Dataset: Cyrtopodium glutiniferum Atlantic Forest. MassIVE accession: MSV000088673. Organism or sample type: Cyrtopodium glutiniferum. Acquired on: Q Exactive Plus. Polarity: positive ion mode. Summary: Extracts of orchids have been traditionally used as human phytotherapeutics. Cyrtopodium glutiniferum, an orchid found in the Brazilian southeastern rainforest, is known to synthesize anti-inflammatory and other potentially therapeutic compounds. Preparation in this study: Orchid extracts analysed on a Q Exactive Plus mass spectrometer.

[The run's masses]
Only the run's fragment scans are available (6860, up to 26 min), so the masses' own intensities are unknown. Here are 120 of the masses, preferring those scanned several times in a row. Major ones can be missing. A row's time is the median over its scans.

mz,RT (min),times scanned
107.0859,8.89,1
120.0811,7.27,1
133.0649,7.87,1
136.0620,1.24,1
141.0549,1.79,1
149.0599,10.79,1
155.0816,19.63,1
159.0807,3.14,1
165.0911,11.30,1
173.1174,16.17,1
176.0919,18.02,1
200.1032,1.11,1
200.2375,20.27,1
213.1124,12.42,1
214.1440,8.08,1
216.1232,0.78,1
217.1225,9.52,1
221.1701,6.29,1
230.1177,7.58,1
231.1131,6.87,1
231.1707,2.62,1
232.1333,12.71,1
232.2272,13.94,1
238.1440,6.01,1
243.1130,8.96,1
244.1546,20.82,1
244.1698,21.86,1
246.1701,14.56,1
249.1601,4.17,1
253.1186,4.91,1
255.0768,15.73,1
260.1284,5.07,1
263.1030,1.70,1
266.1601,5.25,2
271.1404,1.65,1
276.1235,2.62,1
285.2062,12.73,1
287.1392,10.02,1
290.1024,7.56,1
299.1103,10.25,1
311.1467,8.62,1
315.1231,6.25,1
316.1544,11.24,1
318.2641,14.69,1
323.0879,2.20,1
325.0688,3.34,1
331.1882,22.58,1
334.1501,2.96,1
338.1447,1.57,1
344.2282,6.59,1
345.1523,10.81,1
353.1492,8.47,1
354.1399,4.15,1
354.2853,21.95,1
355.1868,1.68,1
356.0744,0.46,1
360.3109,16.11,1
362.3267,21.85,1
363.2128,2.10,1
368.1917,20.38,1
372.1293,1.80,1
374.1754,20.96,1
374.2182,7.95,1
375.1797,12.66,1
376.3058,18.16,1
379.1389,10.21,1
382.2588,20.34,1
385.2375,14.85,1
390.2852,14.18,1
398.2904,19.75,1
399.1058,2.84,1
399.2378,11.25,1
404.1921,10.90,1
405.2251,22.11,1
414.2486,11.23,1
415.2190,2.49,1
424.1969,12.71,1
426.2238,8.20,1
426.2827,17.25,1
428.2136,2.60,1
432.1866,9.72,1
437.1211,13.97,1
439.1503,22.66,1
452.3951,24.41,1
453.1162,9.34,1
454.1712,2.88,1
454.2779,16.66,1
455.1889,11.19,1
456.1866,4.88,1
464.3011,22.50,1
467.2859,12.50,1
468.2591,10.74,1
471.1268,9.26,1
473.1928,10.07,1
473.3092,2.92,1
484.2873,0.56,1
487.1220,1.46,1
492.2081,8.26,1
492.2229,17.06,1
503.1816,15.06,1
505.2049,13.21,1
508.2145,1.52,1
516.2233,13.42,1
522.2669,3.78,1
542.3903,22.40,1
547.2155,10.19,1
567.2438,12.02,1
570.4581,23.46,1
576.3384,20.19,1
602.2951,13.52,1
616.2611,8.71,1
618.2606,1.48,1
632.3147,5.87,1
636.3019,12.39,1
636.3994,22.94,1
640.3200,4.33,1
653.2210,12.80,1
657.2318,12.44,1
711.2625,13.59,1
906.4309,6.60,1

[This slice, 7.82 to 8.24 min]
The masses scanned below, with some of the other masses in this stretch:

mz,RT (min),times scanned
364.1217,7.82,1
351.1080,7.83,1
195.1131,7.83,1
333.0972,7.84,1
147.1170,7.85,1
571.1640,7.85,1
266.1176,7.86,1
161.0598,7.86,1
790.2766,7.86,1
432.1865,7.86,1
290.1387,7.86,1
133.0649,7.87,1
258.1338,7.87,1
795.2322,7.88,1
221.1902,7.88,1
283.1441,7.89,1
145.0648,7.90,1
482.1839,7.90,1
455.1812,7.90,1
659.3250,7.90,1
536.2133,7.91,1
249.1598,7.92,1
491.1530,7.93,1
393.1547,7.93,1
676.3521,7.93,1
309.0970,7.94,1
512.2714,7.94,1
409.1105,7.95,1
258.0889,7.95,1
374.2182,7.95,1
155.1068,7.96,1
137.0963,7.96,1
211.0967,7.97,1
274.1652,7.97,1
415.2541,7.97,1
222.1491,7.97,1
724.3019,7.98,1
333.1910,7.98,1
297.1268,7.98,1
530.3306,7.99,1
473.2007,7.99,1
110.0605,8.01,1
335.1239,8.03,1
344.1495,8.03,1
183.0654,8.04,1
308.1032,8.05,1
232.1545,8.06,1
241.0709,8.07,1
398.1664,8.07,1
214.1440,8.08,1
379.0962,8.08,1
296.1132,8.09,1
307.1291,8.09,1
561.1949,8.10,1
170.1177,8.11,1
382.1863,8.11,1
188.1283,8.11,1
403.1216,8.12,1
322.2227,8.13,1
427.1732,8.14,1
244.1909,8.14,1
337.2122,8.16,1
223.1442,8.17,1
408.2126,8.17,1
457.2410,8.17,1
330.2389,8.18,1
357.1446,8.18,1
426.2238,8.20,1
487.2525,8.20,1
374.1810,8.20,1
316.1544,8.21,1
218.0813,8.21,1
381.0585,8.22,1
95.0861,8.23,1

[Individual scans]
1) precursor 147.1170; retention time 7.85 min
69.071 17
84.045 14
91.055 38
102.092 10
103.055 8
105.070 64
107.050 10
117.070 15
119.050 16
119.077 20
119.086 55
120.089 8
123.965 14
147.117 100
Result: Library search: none. No confident formula. Losses from the precursor: C2H4 to 119.086, C3H6 to 105.070, C4H8 to 91.055, C6H6 to 69.071. Small ions: 119.086 C9H11+, 117.070 C9H9+, 105.070 C8H9+, 103.055 C8H7+, 91.055 C7H7+. Often a marker: 91.055 (benzyl or tropylium); isomers are possible.

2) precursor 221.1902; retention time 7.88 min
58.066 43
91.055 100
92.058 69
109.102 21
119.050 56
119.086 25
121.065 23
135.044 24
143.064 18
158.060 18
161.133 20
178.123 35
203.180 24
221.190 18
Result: Ion C15H25O+, likely [M+H]+ of C15H24O; structure open.

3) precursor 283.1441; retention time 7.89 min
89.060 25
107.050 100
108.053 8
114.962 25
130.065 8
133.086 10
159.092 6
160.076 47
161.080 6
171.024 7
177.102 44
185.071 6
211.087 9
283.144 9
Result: Ion C17H19N2O2+, likely [M+H]+ of C17H18N2O2; structure open.
Peak formulas, by exact mass:
- 283.144 = precursor
- 211.087 = C13H11N2O+
- 185.071 = C11H9N2O+
- 177.102 = C10H13N2O+
- 160.076 = C10H10NO+
- 159.092 = C10H11N2+
- 130.065 = C9H8N+
- 107.050 = C7H7O+
Possible structures for C17H18N2O2 [M+H]+ (probability):
- Oc1ccc(CNCCc2c[nH]c3ccc(O)cc23)cc1 (in silico) (14%)
- other (86%)

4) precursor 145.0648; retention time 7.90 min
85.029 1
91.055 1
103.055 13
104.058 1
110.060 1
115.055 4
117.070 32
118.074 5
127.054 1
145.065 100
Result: Ion formula C10H9O+; adduct and structure open.
Peak formulas, by exact mass:
- 145.065 = precursor
- 117.070 = C9H9+
- 115.055 = C9H7+
- 103.055 = C8H7+

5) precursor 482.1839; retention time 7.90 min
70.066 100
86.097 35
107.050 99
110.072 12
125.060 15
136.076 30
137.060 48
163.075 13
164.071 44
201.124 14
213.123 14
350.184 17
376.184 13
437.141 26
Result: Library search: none. No confident formula. Small ions: 136.076 C8H10NO+, 125.060 C7H9O2+, 110.072 C5H8N3+, 107.050 C7H7O+, 86.097 C5H12N+. Often a marker: 136.076 (tyrosine immonium), 86.097 (leucine or isoleucine immonium); isomers are possible.

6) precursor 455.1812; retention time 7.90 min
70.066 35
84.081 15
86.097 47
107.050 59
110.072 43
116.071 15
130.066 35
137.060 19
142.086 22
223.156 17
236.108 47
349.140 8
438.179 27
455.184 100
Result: Ion formula probably C24H27N2O7+. This ion alone may not settle the call.
Peak formulas, by exact mass:
- 455.184 = precursor
- 349.140 = C17H21N2O6+
- 236.108 = C16H14NO+
- 142.086 = C7H12NO2+
- 137.060 = C8H9O2+
- 130.066 = C9H8N+
- 116.071 = C5H10NO2+
- 107.050 = C7H7O+
- 86.097 = C5H12N+
- 84.081 = C5H10N+
- 70.066 = C4H8N+

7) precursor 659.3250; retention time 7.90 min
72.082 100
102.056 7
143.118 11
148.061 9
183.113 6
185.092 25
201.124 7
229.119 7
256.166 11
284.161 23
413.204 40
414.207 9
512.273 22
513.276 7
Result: Ion C28H47N6O12+, likely [M+H]+ of C28H46N6O12; structure open. Likely class: Carboxylic acids and derivatives.
Peak formulas, by exact mass:
- 284.161 = C13H22N3O4+
- 256.166 = C12H22N3O3+
- 229.119 = C10H17N2O4+
- 201.124 = C9H17N2O3+
- 185.092 = C8H13N2O3+
- 183.113 = C9H15N2O2+
- 148.061 = C5H10NO4+
- 143.118 = C7H15N2O+
- 102.056 = C4H8NO2+
- 72.082 = C4H10N+
Possible structures for C28H46N6O12 [M+H]+ (probability):
- CC(=O)NC(C)C(=O)NC(C)C(=O)NC(C(=O)NC(CCC(=O)O)C(=O)NC(C(=O)NC(CCC(=O)O)C(=O)O)C(C)C)C(C)C (in silico) (12%)
- other (88%)

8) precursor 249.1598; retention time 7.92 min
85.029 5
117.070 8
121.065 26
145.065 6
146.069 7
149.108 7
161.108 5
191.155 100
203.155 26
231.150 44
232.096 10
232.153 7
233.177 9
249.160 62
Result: Ion formula C14H21N2O2+; adduct and structure open.
Peak formulas, by exact mass:
- 249.160 = precursor
- 231.150 = C14H19N2O+
- 203.155 = C13H19N2+
- 191.155 = C12H19N2+
- 161.108 = C10H13N2+
- 149.108 = C9H13N2+
- 145.065 = C10H9O+
- 121.065 = C8H9O+
- 117.070 = C9H9+
- 85.029 = C4H5O2+

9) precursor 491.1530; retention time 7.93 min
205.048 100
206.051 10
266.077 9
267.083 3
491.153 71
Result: Ion C22H28NaO11+, likely [M+Na]+ of C22H28O11; structure open.
Peak formulas, by exact mass:
- 491.153 = precursor
- 205.048 = C9H10NaO4+
Possible structures for C22H28O11 [M+Na]+ (probability):
- COc1cc(C(=O)C(CO)Oc2c(OC)cc(C(O)C(O)CO)cc2OC)cc(OC)c1O (in silico) (19%)
- other (81%)

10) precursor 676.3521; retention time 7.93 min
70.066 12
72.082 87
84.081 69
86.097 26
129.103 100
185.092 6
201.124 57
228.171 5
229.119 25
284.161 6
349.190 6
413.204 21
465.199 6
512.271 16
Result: Elutes with scan 7, and the two masses fit one molecule, C28H46N6O12, as [M+H]+ there and [M+NH4]+ here. So this ion is probably C28H50N7O12+.
Peak formulas, by exact mass:
- 512.271 = C22H42NO12+
- 465.199 = C20H33O12+
- 229.119 = C10H17N2O4+
- 201.124 = C9H17N2O3+
- 185.092 = C8H13N2O3+
- 129.103 = C6H13N2O+
- 86.097 = C5H12N+
- 84.081 = C5H10N+
- 72.082 = C4H10N+
- 70.066 = C4H8N+

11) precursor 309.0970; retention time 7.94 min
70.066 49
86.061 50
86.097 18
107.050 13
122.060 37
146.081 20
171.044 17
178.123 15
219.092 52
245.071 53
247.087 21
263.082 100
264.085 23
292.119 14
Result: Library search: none. No confident formula. Small ions: 146.081 C6H12NO3+, 122.060 C7H8NO+, 107.050 C7H7O+, 86.097 C5H12N+, 86.061 C4H8NO+, 70.066 C4H8N+. Often a marker: 86.097 (leucine or isoleucine immonium), 70.066 (proline immonium); isomers are possible.

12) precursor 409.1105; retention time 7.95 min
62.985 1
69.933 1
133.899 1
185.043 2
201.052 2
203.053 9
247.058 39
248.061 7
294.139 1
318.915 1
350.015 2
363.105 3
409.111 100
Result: Ion C17H22NaO10+, likely [M+Na]+ of C17H22O10; structure open. This ion alone may not settle the call.
Peak formulas, by exact mass:
- 409.111 = precursor
- 247.058 = C11H12NaO5+
- 203.053 = C6H12NaO6+
- 185.043 = C6H10NaO5+

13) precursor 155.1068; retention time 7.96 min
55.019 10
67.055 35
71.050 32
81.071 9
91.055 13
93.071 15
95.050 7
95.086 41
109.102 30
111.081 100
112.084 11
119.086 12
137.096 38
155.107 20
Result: Ion formula C9H15O2+; adduct and structure open.
Peak formulas, by exact mass:
- 155.107 = precursor
- 137.096 = C9H13O+
- 119.086 = C9H11+
- 111.081 = C7H11O+
- 109.102 = C8H13+
- 95.086 = C7H11+
- 95.050 = C6H7O+
- 93.071 = C7H9+
- 91.055 = C7H7+
- 81.071 = C6H9+
- 71.050 = C4H7O+
- 67.055 = C5H7+
- 55.019 = C3H3O+

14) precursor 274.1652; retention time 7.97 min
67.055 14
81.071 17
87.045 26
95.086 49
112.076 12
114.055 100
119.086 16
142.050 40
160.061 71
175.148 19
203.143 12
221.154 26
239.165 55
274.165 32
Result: Ion C13H24NO5+, likely [M+H]+ of C13H23NO5; structure open. Likely class: Carboxylic acids and derivatives. This scan alone may not settle the call.
Peak formulas, by exact mass:
- 274.165 = precursor
- 160.061 = C6H10NO4+
- 142.050 = C6H8NO3+
- 119.086 = C9H11+
- 114.055 = C5H8NO2+
- 112.076 = C6H10NO+
- 95.086 = C7H11+
- 87.045 = C4H7O2+
- 81.071 = C6H9+
- 67.055 = C5H7+
Possible structures for C13H23NO5 [M+H]+ (probability):
- CCCCCC(=O)CC(NCCCC(=O)O)C(=O)O (in silico) (17%)
- other (83%)

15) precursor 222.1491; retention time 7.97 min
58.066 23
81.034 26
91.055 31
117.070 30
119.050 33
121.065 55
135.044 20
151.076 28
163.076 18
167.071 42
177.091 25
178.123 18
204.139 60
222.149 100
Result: Ion formula C13H20NO2+; adduct and structure open.
Peak formulas, by exact mass:
- 222.149 = precursor
- 204.139 = C13H18NO+
- 178.123 = C11H16NO+
- 177.091 = C11H13O2+
- 163.076 = C10H11O2+
- 151.076 = C9H11O2+
- 135.044 = C8H7O2+
- 121.065 = C8H9O+
- 119.050 = C8H7O+
- 117.070 = C9H9+
- 91.055 = C7H7+
- 81.034 = C5H5O+
- 58.066 = C3H8N+

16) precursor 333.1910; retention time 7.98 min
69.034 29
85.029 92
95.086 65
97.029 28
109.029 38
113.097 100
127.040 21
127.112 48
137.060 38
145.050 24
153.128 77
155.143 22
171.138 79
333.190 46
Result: Ion formula C16H29O7+; adduct and structure open.
Peak formulas, by exact mass:
- 333.190 = precursor
- 171.138 = C10H19O2+
- 155.143 = C10H19O+
- 153.128 = C10H17O+
- 145.050 = C6H9O4+
- 137.060 = C8H9O2+
- 127.112 = C8H15O+
- 127.040 = C6H7O3+
- 113.097 = C7H13O+
- 109.029 = C6H5O2+
- 97.029 = C5H5O2+
- 95.086 = C7H11+
- 85.029 = C4H5O2+
- 69.034 = C4H5O+

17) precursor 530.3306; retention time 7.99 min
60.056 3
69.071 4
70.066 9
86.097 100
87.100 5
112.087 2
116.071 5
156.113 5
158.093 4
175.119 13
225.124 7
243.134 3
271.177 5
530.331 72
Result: Ion formula C23H44N7O7+; adduct and structure open.
Peak formulas, by exact mass:
- 530.331 = precursor
- 271.177 = C12H23N4O3+
- 225.124 = C11H17N2O3+
- 175.119 = C6H15N4O2+
- 158.093 = C6H12N3O2+
- 156.113 = C7H14N3O+
- 116.071 = C5H10NO2+
- 86.097 = C5H12N+
- 70.066 = C4H8N+
- 69.071 = C5H9+

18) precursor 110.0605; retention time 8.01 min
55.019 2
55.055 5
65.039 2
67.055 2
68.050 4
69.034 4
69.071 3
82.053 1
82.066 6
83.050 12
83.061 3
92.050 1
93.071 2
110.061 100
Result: Ion C6H8NO+, likely [M+H]+ of C6H7NO; structure open.
Peak formulas, by exact mass:
- 110.061 = precursor
- 92.050 = C6H6N+
- 83.050 = C5H7O+
- 82.066 = C5H8N+
- 69.034 = C4H5O+
- 68.050 = C4H6N+
- 67.055 = C5H7+
- 65.039 = C5H5+
- 55.055 = C4H7+
- 55.019 = C3H3O+

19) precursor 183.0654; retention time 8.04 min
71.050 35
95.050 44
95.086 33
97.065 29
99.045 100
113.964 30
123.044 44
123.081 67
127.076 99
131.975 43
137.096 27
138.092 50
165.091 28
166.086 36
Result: Ion C9H11O4+, likely [M+H]+ of C9H10O4; structure open.
Peak formulas, by exact mass:
- 127.076 = C7H11O2+
- 123.044 = C7H7O2+
- 99.045 = C5H7O2+
- 97.065 = C6H9O+
- 95.086 = C7H11+
- 95.050 = C6H7O+
- 71.050 = C4H7O+

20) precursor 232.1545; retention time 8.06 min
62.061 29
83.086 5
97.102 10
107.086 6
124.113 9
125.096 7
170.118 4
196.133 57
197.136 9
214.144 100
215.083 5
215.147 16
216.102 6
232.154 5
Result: Ion formula C11H22NO4+; adduct and structure open.
Peak formulas, by exact mass:
- 232.154 = precursor
- 214.144 = C11H20NO3+
- 196.133 = C11H18NO2+
- 170.118 = C9H16NO2+
- 125.096 = C8H13O+
- 124.113 = C8H14N+
- 107.086 = C8H11+
- 97.102 = C7H13+
- 83.086 = C6H11+
- 62.061 = C2H8NO+

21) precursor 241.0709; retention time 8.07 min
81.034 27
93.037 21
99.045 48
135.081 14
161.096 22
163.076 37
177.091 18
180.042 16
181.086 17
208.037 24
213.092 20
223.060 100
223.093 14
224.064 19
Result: Ion C11H13O6+, likely [M+H]+ of C11H12O6; structure open.
Peak formulas, by exact mass:
- 223.060 = C11H11O5+
- 208.037 = C10H8O5+•
- 180.042 = C9H8O4+•
- 163.076 = C10H11O2+
- 135.081 = C9H11O+
- 99.045 = C5H7O2+
- 81.034 = C5H5O+

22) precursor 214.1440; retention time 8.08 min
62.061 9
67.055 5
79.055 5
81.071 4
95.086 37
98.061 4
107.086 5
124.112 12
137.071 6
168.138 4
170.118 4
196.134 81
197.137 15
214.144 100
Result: Ion formula C11H20NO3+; adduct and structure open.
Peak formulas, by exact mass:
- 214.144 = precursor
- 196.134 = C11H18NO2+
- 170.118 = C9H16NO2+
- 168.138 = C10H18NO+
- 124.112 = C8H14N+
- 107.086 = C8H11+
- 98.061 = C5H8NO+
- 95.086 = C7H11+
- 81.071 = C6H9+
- 79.055 = C6H7+
- 67.055 = C5H7+
- 62.061 = C2H8NO+

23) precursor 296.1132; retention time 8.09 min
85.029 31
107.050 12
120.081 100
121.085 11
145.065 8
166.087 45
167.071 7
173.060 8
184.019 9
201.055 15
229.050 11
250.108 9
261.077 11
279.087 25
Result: Ion formula C14H18NO6+; adduct and structure open. Likely class: Carboxylic acids and derivatives.
Peak formulas, by exact mass:
- 279.087 = C14H15O6+
- 261.077 = C14H13O5+
- 250.108 = C13H16NO4+
- 229.050 = C13H9O4+
- 201.055 = C12H9O3+
- 173.060 = C11H9O2+
- 167.071 = C9H11O3+
- 166.087 = C9H12NO2+
- 145.065 = C10H9O+
- 120.081 = C8H10N+
- 107.050 = C7H7O+
- 85.029 = C4H5O2+

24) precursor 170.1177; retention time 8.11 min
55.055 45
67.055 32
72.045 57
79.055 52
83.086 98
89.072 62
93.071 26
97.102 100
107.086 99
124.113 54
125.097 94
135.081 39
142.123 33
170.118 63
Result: Ion formula C9H16NO2+; adduct and structure open.
Peak formulas, by exact mass:
- 170.118 = precursor
- 142.123 = C8H16NO+
- 135.081 = C9H11O+
- 125.097 = C8H13O+
- 124.113 = C8H14N+
- 107.086 = C8H11+
- 97.102 = C7H13+
- 93.071 = C7H9+
- 83.086 = C6H11+
- 79.055 = C6H7+
- 72.045 = C3H6NO+
- 67.055 = C5H7+
- 55.055 = C4H7+

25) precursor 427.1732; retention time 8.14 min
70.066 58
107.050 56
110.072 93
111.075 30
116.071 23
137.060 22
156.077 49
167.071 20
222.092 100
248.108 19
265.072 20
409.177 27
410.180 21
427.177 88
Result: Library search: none. No confident formula. Small ions: 156.077 C6H10N3O2+, 116.071 C5H10NO2+, 110.072 C5H8N3+, 107.050 C7H7O+, 70.066 C4H8N+. Often a marker: 110.072 (histidine immonium), 70.066 (proline immonium); isomers are possible.

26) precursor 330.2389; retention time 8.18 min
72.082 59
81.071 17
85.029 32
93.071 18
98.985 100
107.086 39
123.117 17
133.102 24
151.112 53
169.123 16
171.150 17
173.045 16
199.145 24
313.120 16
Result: Ion C16H32N3O4+, likely [M+H]+ of C16H31N3O4; structure open. This scan alone may not settle the call.
Peak formulas, by exact mass:
- 199.145 = C10H19N2O2+
- 171.150 = C9H19N2O+
- 169.123 = C10H17O2+
- 151.112 = C10H15O+
- 133.102 = C10H13+
- 123.117 = C9H15+
- 107.086 = C8H11+
- 93.071 = C7H9+
- 85.029 = C4H5O2+
- 81.071 = C6H9+
- 72.082 = C4H10N+
Possible structures for C16H31N3O4 [M+H]+ (probability):
- Val-Val-Leu, CC(C)CC(NC(=O)C(NC(=O)C(N)C(C)C)C(C)C)C(=O)O (8%)
- Val-Val-Ile, CCC(C)C(NC(=O)C(NC(=O)C(N)C(C)C)C(C)C)C(=O)O (7%)
- other (85%)

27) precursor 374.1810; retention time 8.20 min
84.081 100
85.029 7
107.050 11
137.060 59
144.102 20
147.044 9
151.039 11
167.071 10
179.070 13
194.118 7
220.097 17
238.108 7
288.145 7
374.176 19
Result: Ion formula probably C17H28NO8+.
Peak formulas, by exact mass:
- 288.145 = C13H22NO6+
- 238.108 = C12H16NO4+
- 194.118 = C11H16NO2+
- 179.070 = C10H11O3+
- 167.071 = C9H11O3+
- 151.039 = C8H7O3+
- 147.044 = C9H7O2+
- 144.102 = C7H14NO2+
- 137.060 = C8H9O2+
- 107.050 = C7H7O+
- 85.029 = C4H5O2+
- 84.081 = C5H10N+

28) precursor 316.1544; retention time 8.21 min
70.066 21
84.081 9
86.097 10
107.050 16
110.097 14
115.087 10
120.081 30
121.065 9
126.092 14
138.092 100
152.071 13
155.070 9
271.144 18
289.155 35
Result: Ion formula C18H22NO4+; adduct and structure open.
Peak formulas, by exact mass:
- 155.070 = C8H11O3+
- 152.071 = C8H10NO2+
- 138.092 = C8H12NO+
- 126.092 = C7H12NO+
- 121.065 = C8H9O+
- 120.081 = C8H10N+
- 110.097 = C7H12N+
- 107.050 = C7H7O+
- 86.097 = C5H12N+
- 84.081 = C5H10N+
- 70.066 = C4H8N+

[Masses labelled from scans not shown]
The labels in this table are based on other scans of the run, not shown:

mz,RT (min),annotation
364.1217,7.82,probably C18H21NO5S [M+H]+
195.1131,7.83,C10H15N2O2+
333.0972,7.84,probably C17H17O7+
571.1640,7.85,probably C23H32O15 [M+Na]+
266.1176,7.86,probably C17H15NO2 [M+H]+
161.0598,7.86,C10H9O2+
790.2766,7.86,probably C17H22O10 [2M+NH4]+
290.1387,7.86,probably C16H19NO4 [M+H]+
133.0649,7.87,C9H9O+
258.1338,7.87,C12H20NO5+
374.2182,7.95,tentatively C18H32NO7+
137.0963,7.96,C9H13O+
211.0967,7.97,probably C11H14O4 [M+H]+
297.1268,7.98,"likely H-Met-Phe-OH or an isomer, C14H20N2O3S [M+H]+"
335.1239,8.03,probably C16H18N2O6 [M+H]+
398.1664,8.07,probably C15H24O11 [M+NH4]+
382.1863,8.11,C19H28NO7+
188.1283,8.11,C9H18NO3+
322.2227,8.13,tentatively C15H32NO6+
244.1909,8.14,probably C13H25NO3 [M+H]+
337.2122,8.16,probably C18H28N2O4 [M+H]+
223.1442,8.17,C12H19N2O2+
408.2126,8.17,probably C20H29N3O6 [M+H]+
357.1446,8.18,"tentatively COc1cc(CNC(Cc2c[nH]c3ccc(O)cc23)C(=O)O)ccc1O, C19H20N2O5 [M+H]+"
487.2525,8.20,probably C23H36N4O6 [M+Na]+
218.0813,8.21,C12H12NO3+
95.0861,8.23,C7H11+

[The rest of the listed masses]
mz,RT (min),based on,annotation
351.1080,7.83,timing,probably [M+H-2H2O]+ of the molecule that gives 790.2766 (C17H22O10)
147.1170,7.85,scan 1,unknown
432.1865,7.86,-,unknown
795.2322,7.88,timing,probably [2M+Na]+ of the molecule that gives 409.1105 (C17H22O10)
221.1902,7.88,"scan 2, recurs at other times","probably C15H24O [M+H]+ (perhaps background, or a peak's tail)"
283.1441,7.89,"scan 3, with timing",probably [M+NH4]+ of the molecule that gives 266.1176 (C17H15NO2)
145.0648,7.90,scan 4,C10H9O+
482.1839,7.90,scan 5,unknown
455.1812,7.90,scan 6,tentatively C24H27N2O7+
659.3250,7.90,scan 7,probably C28H46N6O12 [M+H]+
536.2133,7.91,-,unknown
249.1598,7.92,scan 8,C14H21N2O2+
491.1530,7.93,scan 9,probably C22H28O11 [M+Na]+
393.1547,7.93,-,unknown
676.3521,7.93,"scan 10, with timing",probably [M+NH4]+ of the molecule that gives 659.3250 (C28H46N6O12)
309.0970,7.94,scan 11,unknown
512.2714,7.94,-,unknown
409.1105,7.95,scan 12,probably C17H22O10 [M+Na]+
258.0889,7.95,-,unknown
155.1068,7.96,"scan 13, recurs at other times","C9H15O2+ (perhaps background, or a peak's tail)"
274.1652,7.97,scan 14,probably C13H23NO5 [M+H]+
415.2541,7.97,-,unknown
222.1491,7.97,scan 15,C13H20NO2+
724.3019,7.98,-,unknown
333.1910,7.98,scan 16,C16H29O7+
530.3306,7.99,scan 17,C23H44N7O7+
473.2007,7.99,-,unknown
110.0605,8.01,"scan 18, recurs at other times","probably C6H7NO [M+H]+ (perhaps background, or a peak's tail)"
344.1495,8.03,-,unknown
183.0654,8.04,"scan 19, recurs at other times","probably C9H10O4 [M+H]+ (perhaps background, or a peak's tail)"
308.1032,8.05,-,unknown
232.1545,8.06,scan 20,C11H22NO4+
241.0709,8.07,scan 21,probably C11H12O6 [M+H]+
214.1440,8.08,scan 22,C11H20NO3+
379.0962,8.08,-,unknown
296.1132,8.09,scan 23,C14H18NO6+
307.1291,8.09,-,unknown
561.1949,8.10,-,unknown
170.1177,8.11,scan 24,C9H16NO2+
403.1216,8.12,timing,probably [M+Na]+ of the molecule that gives 398.1664 (C15H24O11)
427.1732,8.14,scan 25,unknown
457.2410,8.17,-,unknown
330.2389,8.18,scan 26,probably C16H31N3O4 [M+H]+
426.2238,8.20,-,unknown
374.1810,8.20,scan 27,tentatively C17H28NO8+
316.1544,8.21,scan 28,C18H22NO4+
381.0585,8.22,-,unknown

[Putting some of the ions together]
- At 7.86 min, 2 masses probably come from one molecule, C17H15NO2: 266.1176 [M+H]+ and 283.1441 [M+NH4]+.
- At 7.86 min, 2 masses probably come from one molecule, C17H22O10: 790.2766 [2M+NH4]+ and 351.1080 [M+H-2H2O]+.
- At 7.90 min, 2 masses probably come from one molecule, C28H46N6O12: 659.3250 [M+H]+ and 676.3521 [M+NH4]+.
- At 7.95 min, 2 masses probably come from one molecule, C17H22O10: 409.1105 [M+Na]+ and 795.2322 [2M+Na]+.
- At 8.07 min, 2 masses probably come from one molecule, C15H24O11: 398.1664 [M+NH4]+ and 403.1216 [M+Na]+.